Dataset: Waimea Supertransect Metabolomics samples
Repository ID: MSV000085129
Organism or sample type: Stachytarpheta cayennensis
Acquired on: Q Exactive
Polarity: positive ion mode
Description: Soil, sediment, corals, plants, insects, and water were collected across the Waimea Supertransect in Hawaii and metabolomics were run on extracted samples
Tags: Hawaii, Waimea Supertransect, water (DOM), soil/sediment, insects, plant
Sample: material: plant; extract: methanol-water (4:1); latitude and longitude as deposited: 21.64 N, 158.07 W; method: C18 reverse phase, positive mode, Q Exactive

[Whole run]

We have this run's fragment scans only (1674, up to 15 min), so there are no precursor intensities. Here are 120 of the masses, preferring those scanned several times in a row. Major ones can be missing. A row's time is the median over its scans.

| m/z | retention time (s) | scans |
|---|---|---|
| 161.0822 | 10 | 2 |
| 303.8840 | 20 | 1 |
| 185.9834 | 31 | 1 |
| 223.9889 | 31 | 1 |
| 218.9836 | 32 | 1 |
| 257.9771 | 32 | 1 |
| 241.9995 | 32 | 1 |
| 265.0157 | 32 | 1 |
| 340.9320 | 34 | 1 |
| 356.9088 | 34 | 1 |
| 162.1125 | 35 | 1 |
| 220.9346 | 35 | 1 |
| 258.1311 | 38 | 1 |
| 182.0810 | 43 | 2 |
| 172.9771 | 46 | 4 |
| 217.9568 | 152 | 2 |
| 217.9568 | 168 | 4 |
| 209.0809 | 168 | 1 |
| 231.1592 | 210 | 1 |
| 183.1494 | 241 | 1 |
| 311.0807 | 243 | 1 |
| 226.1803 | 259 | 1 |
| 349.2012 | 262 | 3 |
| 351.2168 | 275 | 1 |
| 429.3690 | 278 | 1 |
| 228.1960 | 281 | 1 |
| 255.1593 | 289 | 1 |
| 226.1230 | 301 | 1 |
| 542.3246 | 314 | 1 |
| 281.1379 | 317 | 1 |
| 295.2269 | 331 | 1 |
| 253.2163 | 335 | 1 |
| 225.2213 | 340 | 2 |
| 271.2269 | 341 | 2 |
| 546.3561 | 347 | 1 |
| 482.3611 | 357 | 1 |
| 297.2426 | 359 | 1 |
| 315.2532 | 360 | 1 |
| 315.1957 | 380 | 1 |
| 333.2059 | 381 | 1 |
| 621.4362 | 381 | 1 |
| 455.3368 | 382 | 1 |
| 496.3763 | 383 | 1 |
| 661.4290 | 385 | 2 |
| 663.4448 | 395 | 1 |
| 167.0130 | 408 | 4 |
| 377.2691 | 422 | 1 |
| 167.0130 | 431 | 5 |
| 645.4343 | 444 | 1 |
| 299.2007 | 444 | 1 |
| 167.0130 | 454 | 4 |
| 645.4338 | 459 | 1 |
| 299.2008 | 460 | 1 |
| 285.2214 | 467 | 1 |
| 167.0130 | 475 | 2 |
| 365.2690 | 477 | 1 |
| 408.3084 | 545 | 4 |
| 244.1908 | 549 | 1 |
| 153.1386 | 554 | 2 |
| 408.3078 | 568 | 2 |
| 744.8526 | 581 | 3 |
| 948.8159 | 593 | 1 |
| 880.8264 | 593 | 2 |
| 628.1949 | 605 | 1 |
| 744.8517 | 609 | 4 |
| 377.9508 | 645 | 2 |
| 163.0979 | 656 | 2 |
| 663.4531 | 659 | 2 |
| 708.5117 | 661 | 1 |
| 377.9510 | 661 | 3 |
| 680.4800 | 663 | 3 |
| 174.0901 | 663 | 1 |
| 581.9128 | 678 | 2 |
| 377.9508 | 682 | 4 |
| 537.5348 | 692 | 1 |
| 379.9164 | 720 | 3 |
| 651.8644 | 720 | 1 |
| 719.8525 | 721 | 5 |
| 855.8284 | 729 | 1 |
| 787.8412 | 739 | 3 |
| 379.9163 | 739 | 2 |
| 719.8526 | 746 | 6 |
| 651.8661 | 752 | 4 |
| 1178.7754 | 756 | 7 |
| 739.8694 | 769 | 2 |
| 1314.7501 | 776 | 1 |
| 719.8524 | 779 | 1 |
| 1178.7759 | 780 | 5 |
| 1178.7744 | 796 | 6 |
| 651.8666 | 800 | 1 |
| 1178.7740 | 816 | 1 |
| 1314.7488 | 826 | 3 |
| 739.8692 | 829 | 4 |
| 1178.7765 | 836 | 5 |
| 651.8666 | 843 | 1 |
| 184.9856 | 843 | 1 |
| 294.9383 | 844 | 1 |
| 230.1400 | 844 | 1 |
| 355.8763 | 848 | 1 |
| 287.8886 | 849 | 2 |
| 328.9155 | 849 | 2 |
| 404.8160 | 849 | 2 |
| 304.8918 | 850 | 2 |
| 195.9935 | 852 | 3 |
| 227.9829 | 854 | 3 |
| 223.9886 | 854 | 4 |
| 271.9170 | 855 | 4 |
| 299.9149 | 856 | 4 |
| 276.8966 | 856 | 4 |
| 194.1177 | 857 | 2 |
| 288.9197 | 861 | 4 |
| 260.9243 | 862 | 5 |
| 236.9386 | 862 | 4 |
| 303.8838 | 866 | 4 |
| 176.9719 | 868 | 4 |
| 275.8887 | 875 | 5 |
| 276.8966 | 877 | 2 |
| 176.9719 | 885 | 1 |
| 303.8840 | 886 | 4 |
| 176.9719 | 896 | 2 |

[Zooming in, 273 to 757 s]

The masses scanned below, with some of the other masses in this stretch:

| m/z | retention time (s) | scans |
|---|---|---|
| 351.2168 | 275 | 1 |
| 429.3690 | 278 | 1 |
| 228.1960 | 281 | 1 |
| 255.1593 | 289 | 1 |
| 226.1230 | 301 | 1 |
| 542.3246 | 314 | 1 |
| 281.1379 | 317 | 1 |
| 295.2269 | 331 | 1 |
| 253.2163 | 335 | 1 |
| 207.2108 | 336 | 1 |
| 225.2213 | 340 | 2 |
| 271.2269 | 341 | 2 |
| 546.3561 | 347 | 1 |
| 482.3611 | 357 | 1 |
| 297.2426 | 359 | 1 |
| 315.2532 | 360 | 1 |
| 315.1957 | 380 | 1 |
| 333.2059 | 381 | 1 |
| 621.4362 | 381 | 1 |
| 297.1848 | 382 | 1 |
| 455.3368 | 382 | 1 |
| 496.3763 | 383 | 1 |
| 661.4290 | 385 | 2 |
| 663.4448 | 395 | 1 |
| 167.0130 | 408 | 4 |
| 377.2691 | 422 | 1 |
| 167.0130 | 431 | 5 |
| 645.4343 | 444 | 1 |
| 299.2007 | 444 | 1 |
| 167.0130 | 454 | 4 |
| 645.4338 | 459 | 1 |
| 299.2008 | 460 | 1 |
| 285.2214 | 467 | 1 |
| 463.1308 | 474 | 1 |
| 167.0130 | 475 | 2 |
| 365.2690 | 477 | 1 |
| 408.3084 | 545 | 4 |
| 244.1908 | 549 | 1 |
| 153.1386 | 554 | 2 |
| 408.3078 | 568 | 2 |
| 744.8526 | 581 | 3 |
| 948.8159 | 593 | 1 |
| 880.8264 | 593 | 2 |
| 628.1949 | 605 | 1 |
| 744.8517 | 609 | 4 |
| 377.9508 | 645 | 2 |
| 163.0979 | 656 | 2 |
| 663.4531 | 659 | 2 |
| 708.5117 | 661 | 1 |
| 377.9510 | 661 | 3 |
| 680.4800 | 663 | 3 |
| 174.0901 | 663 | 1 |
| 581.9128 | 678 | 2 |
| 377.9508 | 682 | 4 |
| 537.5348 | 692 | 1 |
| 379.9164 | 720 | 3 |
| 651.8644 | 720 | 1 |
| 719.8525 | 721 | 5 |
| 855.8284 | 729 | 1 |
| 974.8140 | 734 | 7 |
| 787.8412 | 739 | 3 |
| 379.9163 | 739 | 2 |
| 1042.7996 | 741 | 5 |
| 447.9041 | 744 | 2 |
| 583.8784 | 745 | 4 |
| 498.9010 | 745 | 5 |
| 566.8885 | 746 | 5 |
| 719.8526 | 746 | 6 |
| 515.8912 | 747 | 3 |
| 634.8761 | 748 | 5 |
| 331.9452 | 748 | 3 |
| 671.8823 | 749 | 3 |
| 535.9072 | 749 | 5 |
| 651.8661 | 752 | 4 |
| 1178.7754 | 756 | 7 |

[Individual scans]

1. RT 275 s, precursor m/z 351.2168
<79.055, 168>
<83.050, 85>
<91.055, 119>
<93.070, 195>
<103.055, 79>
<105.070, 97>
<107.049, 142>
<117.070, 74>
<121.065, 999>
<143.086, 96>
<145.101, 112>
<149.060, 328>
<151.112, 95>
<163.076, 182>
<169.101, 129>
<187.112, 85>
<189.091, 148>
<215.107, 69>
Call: Ion formula C20H31O5+; adduct and structure open. Estimated probability 1.00.
Fragment ions: 79.055 C6H7+ | 83.050 C5H7O+ | 91.055 C7H7+ | 93.070 C7H9+ | 103.055 C8H7+ | 105.070 C8H9+ | 107.049 C7H7O+ | 117.070 C9H9+ | 121.065 C8H9O+ | 143.086 C11H11+ | 145.101 C11H13+ | 149.060 C9H9O2+ | 151.112 C10H15O+ | 163.076 C10H11O2+ | 169.101 C13H13+ | 187.112 C13H15O+ | 189.091 C12H13O2+

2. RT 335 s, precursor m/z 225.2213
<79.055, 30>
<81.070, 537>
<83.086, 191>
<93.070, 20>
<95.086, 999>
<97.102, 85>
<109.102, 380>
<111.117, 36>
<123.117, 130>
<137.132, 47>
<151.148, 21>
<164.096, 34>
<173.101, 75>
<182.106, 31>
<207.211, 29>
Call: Ion formula C15H29O+; adduct and structure open. Estimated probability 1.00.
Fragment ions: 81.070 C6H9+ | 83.086 C6H11+ | 95.086 C7H11+ | 97.102 C7H13+ | 109.102 C8H13+ | 123.117 C9H15+ | 137.132 C10H17+ (loss of C5H12O)

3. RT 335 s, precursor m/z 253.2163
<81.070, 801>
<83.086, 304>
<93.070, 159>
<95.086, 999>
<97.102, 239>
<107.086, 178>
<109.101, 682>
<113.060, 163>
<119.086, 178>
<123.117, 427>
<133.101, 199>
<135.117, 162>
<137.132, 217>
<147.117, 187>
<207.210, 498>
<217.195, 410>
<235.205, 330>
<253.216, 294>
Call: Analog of FA 20:2; mass difference -56.0626, -C4H8. Likely C16H28O2, observed as [M+H]+. Likely change: C4H8 fewer (shorter chain). The scaffold is a hypothesis.
Fragment ions: 81.070 C6H9+ | 83.086 C6H11+ | 93.070 C7H9+ | 95.086 C7H11+ | 97.102 C7H13+ | 107.086 C8H11+ | 109.101 C8H13+ | 119.086 C9H11+ | 123.117 C9H15+ | 133.101 C10H13+ | 135.117 C10H15+ | 137.132 C10H17+ | 217.195 C16H25+ (loss of 2 H2O) | 235.205 C16H27O+ (loss of H2O) | 253.216 C16H29O2+ (precursor)

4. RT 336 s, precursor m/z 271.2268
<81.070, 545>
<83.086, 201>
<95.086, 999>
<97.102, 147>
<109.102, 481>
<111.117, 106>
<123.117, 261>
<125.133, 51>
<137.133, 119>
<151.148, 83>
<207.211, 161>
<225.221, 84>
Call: Likely formula C16H30O3 ([M+H]+, ion C16H31O3+). Estimated probability 0.86.
Fragment ions: 81.070 C6H9+ | 83.086 C6H11+ | 95.086 C7H11+ | 97.102 C7H13+ | 109.102 C8H13+ | 111.117 C8H15+ | 123.117 C9H15+ | 125.133 C9H17+ | 137.133 C10H17+ | 151.148 C11H19+ | 207.211 C15H27+ (loss of CH2O2 + H2O) | 225.221 C15H29O+ (loss of CH2O2)

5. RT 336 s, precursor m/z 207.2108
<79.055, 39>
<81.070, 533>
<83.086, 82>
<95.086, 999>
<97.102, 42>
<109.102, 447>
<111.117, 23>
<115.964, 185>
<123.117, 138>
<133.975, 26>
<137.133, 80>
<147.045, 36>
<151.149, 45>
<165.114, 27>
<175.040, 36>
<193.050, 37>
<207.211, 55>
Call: Ion formula C15H27+; adduct and structure open. Estimated probability 0.99.
Fragment ions: 81.070 C6H9+ | 83.086 C6H11+ | 95.086 C7H11+ | 97.102 C7H13+ | 109.102 C8H13+ (loss of C7H14) | 123.117 C9H15+ (loss of C6H12) | 137.133 C10H17+ (loss of C5H10) | 151.149 C11H19+ (loss of C4H8) | 207.211 C15H27+ (precursor)

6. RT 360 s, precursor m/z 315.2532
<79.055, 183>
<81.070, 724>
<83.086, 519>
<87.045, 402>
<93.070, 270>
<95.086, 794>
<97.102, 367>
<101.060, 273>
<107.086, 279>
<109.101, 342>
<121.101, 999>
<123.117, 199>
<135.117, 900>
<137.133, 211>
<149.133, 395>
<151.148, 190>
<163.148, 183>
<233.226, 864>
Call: Level 3: related to the [M+H]+ ion of Avocadene 2-acetate, C=CCCCCCCCCCCCC(O)CC(CO)OC(C)=O, with -CH2 (-14.0157 Da). Ion C18H35O4+, neutral C18H34O4. Most simply one CH2 fewer (demethylated form or lower homolog), position undetermined. The formula is firmer than the structure.
Fragment ions: 79.055 C6H7+ | 81.070 C6H9+ | 83.086 C6H11+ | 87.045 C4H7O2+ | 93.070 C7H9+ | 95.086 C7H11+ | 97.102 C7H13+ | 107.086 C8H11+ | 109.101 C8H13+ | 121.101 C9H13+ | 123.117 C9H15+ | 135.117 C10H15+ | 137.133 C10H17+ | 149.133 C11H17+ | 151.148 C11H19+ | 163.148 C12H19+ | 233.226 C17H29+

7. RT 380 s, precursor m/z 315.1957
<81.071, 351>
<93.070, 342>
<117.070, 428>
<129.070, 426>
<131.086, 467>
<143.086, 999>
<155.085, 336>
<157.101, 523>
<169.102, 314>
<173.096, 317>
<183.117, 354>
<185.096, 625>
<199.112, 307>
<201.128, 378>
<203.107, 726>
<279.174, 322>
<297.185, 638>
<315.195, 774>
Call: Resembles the [M+H]+ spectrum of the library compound (CCCCC=CC=CC1=C(C=CCCCCC(=O)O)CCC1=O, m/z 317.2111); the precursor differs by -H2. So [M+H]+ of C20H26O3. The scaffold is a hypothesis.
Fragment ions: 81.071 C6H9+ | 93.070 C7H9+ | 117.070 C9H9+ | 129.070 C10H9+ | 131.086 C10H11+ | 143.086 C11H11+ | 155.085 C12H11+ | 157.101 C12H13+ | 169.102 C13H13+ | 173.096 C12H13O+ | 183.117 C14H15+ | 185.096 C13H13O+ | 199.112 C14H15O+ | 201.128 C14H17O+ | 203.107 C13H15O2+ | 279.174 C20H23O+ (loss of 2 H2O) | 297.185 C20H25O2+ (loss of H2O) | 315.195 C20H27O3+ (precursor)

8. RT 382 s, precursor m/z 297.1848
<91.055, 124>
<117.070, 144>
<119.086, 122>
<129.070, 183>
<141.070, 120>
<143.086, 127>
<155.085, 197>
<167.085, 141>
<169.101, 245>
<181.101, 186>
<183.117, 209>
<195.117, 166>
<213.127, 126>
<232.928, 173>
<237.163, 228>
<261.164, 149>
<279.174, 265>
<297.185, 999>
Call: Comes out with scan 7, and together they fit one molecule, C20H26O3, as [M+H]+ there and [M+H-H2O]+ here. So this ion is probably C20H25O2+.
Fragment ions: 91.055 C7H7+ | 117.070 C9H9+ | 119.086 C9H11+ | 129.070 C10H9+ | 141.070 C11H9+ | 143.086 C11H11+ | 155.085 C12H11+ | 167.085 C13H11+ | 169.101 C13H13+ | 181.101 C14H13+ | 183.117 C14H15+ | 195.117 C15H15+ | 213.127 C15H17O+ (loss of C5H8O) | 237.163 C18H21+ (loss of C2H4O2) | 261.164 C20H21+ (loss of 2 H2O) | 279.174 C20H23O+ (loss of H2O) | 297.185 C20H25O2+ (precursor)

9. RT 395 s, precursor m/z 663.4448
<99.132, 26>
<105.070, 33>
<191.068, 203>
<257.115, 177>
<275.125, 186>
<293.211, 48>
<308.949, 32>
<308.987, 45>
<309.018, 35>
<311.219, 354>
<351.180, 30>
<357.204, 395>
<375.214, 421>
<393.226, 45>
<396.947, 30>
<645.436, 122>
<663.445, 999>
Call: Likely formula C36H64O9 ([M+Na]+, ion C36H64NaO9+). Estimated probability 0.91.
Fragment ions: 105.070 C8H9+ | 191.068 C9H12NaO3+ | 257.115 C14H18NaO3+ | 275.125 C14H20NaO4+ | 293.211 C18H29O3+ | 311.219 C16H32NaO4+ | 357.204 C20H30NaO4+ | 375.214 C20H32NaO5+ | 645.436 C36H62NaO8+ (loss of H2O) | 663.445 C36H64NaO9+ (precursor)

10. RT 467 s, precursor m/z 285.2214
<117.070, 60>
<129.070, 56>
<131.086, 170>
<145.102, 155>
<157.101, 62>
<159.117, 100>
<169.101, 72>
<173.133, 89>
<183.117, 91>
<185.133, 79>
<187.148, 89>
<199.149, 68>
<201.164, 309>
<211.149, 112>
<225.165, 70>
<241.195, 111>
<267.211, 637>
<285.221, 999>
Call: Ion formula C20H29O+; adduct and structure open. Estimated probability 1.00.
Fragment ions: 117.070 C9H9+ | 129.070 C10H9+ | 131.086 C10H11+ | 145.102 C11H13+ | 157.101 C12H13+ | 159.117 C12H15+ | 169.101 C13H13+ | 173.133 C13H17+ | 183.117 C14H15+ | 185.133 C14H17+ | 187.148 C14H19+ (loss of C6H10O) | 199.149 C15H19+ (loss of C5H10O) | 201.164 C15H21+ (loss of C5H8O) | 211.149 C16H19+ (loss of C4H10O) | 225.165 C17H21+ (loss of C3H8O) | 241.195 C18H25+ (loss of C2H4O) | 267.211 C20H27+ (loss of H2O) | 285.221 C20H29O+ (precursor)

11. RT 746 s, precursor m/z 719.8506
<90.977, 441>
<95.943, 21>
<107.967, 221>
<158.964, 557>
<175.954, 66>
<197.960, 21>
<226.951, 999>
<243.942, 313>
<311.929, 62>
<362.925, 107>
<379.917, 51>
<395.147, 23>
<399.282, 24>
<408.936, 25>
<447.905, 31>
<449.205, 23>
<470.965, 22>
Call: Reads as salt cluster ion (C9H9NO21Na11+). Estimated probability 0.83.

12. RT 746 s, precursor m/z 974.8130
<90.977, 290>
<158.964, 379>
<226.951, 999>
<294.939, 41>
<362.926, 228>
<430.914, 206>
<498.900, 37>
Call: Likely salt cluster ion. Estimated probability 0.88.

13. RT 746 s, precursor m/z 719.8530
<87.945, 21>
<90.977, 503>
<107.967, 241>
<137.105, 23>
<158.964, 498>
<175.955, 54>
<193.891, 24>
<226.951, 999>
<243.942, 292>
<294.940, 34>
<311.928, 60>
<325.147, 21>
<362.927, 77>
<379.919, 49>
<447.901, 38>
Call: Reads as salt cluster ion (C9H9NO21Na11+). Estimated probability 0.83.

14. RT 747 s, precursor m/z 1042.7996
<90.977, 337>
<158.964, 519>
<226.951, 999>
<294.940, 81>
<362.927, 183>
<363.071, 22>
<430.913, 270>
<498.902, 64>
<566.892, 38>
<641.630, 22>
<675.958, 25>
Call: Likely salt cluster ion. Estimated probability 0.90.

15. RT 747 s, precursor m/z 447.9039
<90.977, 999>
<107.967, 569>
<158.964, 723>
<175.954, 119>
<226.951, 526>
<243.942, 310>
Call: Likely inorganic or metal-containing ion. Estimated probability 0.80.

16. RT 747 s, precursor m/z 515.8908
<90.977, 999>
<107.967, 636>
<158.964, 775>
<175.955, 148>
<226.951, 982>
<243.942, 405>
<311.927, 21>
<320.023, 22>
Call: Likely inorganic or metal-containing ion. Estimated probability 0.80.

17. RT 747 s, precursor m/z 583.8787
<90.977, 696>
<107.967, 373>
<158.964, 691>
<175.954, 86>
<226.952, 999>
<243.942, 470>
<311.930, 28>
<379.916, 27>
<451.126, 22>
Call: Likely inorganic or metal-containing ion. Estimated probability 0.80.

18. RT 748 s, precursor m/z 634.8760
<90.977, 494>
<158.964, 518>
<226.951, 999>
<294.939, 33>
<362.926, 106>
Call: Likely salt cluster ion. Estimated probability 0.80.

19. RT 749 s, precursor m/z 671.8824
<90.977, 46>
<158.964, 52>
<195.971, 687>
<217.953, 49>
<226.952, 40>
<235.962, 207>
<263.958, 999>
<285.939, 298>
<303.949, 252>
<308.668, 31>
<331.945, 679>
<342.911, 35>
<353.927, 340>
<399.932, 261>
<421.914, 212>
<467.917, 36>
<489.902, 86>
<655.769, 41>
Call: Likely inorganic or metal-containing ion. Estimated probability 0.80.

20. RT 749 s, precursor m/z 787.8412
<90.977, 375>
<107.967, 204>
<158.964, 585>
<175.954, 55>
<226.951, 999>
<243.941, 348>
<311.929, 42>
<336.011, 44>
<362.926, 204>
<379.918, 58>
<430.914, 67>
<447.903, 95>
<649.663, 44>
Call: Reads as salt cluster ion (C10H10NO23Na12+). Estimated probability 0.82.

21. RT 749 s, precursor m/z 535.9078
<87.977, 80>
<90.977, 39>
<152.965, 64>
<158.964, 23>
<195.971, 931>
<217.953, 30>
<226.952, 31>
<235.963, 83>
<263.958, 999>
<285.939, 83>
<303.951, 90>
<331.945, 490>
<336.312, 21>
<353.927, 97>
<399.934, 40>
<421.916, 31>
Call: Likely inorganic or metal-containing ion. Estimated probability 0.80.

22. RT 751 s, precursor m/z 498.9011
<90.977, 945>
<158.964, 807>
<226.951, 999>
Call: Likely salt cluster ion. Estimated probability 0.96.

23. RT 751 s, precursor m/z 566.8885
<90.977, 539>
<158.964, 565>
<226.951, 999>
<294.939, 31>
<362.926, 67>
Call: Likely salt cluster ion. Estimated probability 0.80.

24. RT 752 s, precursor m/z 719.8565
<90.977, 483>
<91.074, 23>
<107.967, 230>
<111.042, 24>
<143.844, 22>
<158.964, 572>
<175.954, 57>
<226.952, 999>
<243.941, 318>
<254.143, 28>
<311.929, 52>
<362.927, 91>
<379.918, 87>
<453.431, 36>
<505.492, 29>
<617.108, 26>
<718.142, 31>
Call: Reads as salt cluster ion (C9H9NO21Na11+). This scan alone may not settle the call. Estimated probability 0.80.

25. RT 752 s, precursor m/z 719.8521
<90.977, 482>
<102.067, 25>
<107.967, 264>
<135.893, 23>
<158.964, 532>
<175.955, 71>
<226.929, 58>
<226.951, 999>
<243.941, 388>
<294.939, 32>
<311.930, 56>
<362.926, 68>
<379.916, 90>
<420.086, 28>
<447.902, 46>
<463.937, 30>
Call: Reads as salt cluster ion (C9H9NO21Na11+). Estimated probability 0.83.

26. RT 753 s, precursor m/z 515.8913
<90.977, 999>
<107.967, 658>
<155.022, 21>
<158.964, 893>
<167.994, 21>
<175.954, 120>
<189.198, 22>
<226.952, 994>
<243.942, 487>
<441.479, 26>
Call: Likely inorganic or metal-containing ion. Estimated probability 0.80.

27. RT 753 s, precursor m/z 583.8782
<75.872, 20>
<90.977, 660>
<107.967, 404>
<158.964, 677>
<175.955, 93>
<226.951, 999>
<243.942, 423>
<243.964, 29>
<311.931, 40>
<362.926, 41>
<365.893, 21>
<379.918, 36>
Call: Likely inorganic or metal-containing ion. Estimated probability 0.80.

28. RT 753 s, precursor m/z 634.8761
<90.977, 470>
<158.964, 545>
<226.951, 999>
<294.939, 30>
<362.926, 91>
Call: Likely salt cluster ion. Estimated probability 0.80.

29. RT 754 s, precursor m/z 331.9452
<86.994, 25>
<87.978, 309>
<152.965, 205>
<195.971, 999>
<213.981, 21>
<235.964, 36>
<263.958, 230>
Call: Likely inorganic or metal-containing ion. Estimated probability 0.80.

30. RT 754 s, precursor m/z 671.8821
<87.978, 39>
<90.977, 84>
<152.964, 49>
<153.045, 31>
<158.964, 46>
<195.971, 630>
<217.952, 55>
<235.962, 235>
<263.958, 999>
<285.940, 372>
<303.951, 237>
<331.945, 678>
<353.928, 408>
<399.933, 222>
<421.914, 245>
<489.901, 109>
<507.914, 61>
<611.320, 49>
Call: Likely inorganic or metal-containing ion. Estimated probability 0.80.

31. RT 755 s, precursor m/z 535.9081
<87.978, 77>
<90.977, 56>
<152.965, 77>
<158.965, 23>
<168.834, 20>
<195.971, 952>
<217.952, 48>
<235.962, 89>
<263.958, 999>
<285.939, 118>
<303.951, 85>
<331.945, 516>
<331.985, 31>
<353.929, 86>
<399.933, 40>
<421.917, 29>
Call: Likely inorganic or metal-containing ion. Estimated probability 0.80.

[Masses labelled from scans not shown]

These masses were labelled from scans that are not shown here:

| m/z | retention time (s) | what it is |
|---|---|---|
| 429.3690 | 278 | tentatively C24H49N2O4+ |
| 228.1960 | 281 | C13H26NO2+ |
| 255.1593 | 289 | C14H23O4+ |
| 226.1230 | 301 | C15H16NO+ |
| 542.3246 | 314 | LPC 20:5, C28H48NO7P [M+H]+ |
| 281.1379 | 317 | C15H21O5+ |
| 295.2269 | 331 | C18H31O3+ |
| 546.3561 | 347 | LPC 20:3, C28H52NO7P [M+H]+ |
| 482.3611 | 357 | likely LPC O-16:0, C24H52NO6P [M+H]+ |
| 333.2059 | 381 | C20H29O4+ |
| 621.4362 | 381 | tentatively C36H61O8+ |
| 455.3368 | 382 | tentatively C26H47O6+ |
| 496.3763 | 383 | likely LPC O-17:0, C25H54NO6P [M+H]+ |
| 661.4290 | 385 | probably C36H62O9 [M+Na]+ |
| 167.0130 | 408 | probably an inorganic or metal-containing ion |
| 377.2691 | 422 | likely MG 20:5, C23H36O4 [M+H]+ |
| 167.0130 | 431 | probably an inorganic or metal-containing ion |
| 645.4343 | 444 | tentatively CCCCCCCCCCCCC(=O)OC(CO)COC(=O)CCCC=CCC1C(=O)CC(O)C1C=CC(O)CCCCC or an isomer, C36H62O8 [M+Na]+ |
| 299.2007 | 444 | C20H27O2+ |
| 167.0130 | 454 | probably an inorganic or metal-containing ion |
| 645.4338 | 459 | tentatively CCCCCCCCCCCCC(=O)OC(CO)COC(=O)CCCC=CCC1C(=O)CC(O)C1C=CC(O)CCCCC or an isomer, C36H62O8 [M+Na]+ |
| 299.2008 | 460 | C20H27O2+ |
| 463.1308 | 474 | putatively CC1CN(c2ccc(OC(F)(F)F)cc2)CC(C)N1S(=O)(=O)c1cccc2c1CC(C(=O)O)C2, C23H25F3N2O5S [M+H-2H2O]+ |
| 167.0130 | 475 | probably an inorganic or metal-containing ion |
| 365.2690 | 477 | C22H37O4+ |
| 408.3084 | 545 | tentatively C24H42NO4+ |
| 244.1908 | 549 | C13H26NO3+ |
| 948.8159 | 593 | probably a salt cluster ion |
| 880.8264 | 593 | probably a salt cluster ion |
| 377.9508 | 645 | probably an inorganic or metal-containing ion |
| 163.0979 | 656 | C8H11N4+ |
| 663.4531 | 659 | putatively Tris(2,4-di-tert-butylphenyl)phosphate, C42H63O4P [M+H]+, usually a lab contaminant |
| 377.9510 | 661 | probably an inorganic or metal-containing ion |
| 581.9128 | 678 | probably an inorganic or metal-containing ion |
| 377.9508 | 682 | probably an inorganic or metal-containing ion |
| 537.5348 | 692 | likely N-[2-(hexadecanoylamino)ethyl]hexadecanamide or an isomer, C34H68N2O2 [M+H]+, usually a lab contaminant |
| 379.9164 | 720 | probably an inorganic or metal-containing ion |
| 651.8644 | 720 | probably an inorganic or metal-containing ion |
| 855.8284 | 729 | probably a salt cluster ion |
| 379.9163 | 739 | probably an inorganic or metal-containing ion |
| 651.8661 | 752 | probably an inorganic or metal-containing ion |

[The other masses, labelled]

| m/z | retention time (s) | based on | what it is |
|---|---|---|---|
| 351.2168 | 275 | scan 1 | C20H31O5+ |
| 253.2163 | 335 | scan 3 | probably C16H28O2 [M+H]+ |
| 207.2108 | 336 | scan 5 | C15H27+ |
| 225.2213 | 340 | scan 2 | C15H29O+ |
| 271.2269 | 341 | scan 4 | probably C16H30O3 [M+H]+ |
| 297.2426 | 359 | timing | probably [M+H-H2O]+ of the molecule that gives 315.2532 (C18H34O4) |
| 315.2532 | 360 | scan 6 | probably C18H34O4 [M+H]+ |
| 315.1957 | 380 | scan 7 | probably C20H26O3 [M+H]+ |
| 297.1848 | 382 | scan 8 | C20H25O2+ |
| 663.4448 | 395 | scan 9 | probably C36H64O9 [M+Na]+ |
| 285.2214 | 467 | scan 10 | C20H29O+ |
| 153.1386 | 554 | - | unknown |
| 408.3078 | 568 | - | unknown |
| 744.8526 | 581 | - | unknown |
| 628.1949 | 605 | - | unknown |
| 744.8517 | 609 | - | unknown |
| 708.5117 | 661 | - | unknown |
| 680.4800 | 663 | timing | probably [M+NH4]+ of the molecule that gives 663.4531 (putatively Tris(2,4-di-tert-butylphenyl)phosphate), usually a lab contaminant |
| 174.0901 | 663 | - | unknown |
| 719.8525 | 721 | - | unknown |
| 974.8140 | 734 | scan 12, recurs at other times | probably a salt cluster ion (perhaps background, or a peak's tail) |
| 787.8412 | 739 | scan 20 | probably a salt cluster ion |
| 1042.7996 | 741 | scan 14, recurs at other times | probably a salt cluster ion (perhaps background, or a peak's tail) |
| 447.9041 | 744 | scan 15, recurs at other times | probably an inorganic or metal-containing ion (perhaps background, or a peak's tail) |
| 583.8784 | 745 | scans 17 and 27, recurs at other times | probably an inorganic or metal-containing ion (perhaps background, or a peak's tail) |
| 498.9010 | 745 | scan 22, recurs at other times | probably a salt cluster ion (perhaps background, or a peak's tail) |
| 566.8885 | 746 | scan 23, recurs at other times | probably a salt cluster ion (perhaps background, or a peak's tail) |
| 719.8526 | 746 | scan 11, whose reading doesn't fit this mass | unknown |
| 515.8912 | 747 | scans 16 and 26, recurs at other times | probably an inorganic or metal-containing ion (perhaps background, or a peak's tail) |
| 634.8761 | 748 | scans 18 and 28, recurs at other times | probably a salt cluster ion (perhaps background, or a peak's tail) |
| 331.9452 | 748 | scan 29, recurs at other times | probably an inorganic or metal-containing ion (perhaps background, or a peak's tail) |
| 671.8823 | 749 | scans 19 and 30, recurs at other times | probably an inorganic or metal-containing ion (perhaps background, or a peak's tail) |
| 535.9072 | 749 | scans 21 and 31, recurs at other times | probably an inorganic or metal-containing ion (perhaps background, or a peak's tail) |
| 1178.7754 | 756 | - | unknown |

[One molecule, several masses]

- At 360 s, 2 masses probably come from one molecule, C18H34O4: 315.2532 [M+H]+ and 297.2426 [M+H-H2O]+.
- At 659 s, 2 masses probably come from one molecule, putatively Tris(2,4-di-tert-butylphenyl)phosphate (C42H63O4P), usually a lab contaminant: 663.4531 [M+H]+ and 680.4800 [M+NH4]+.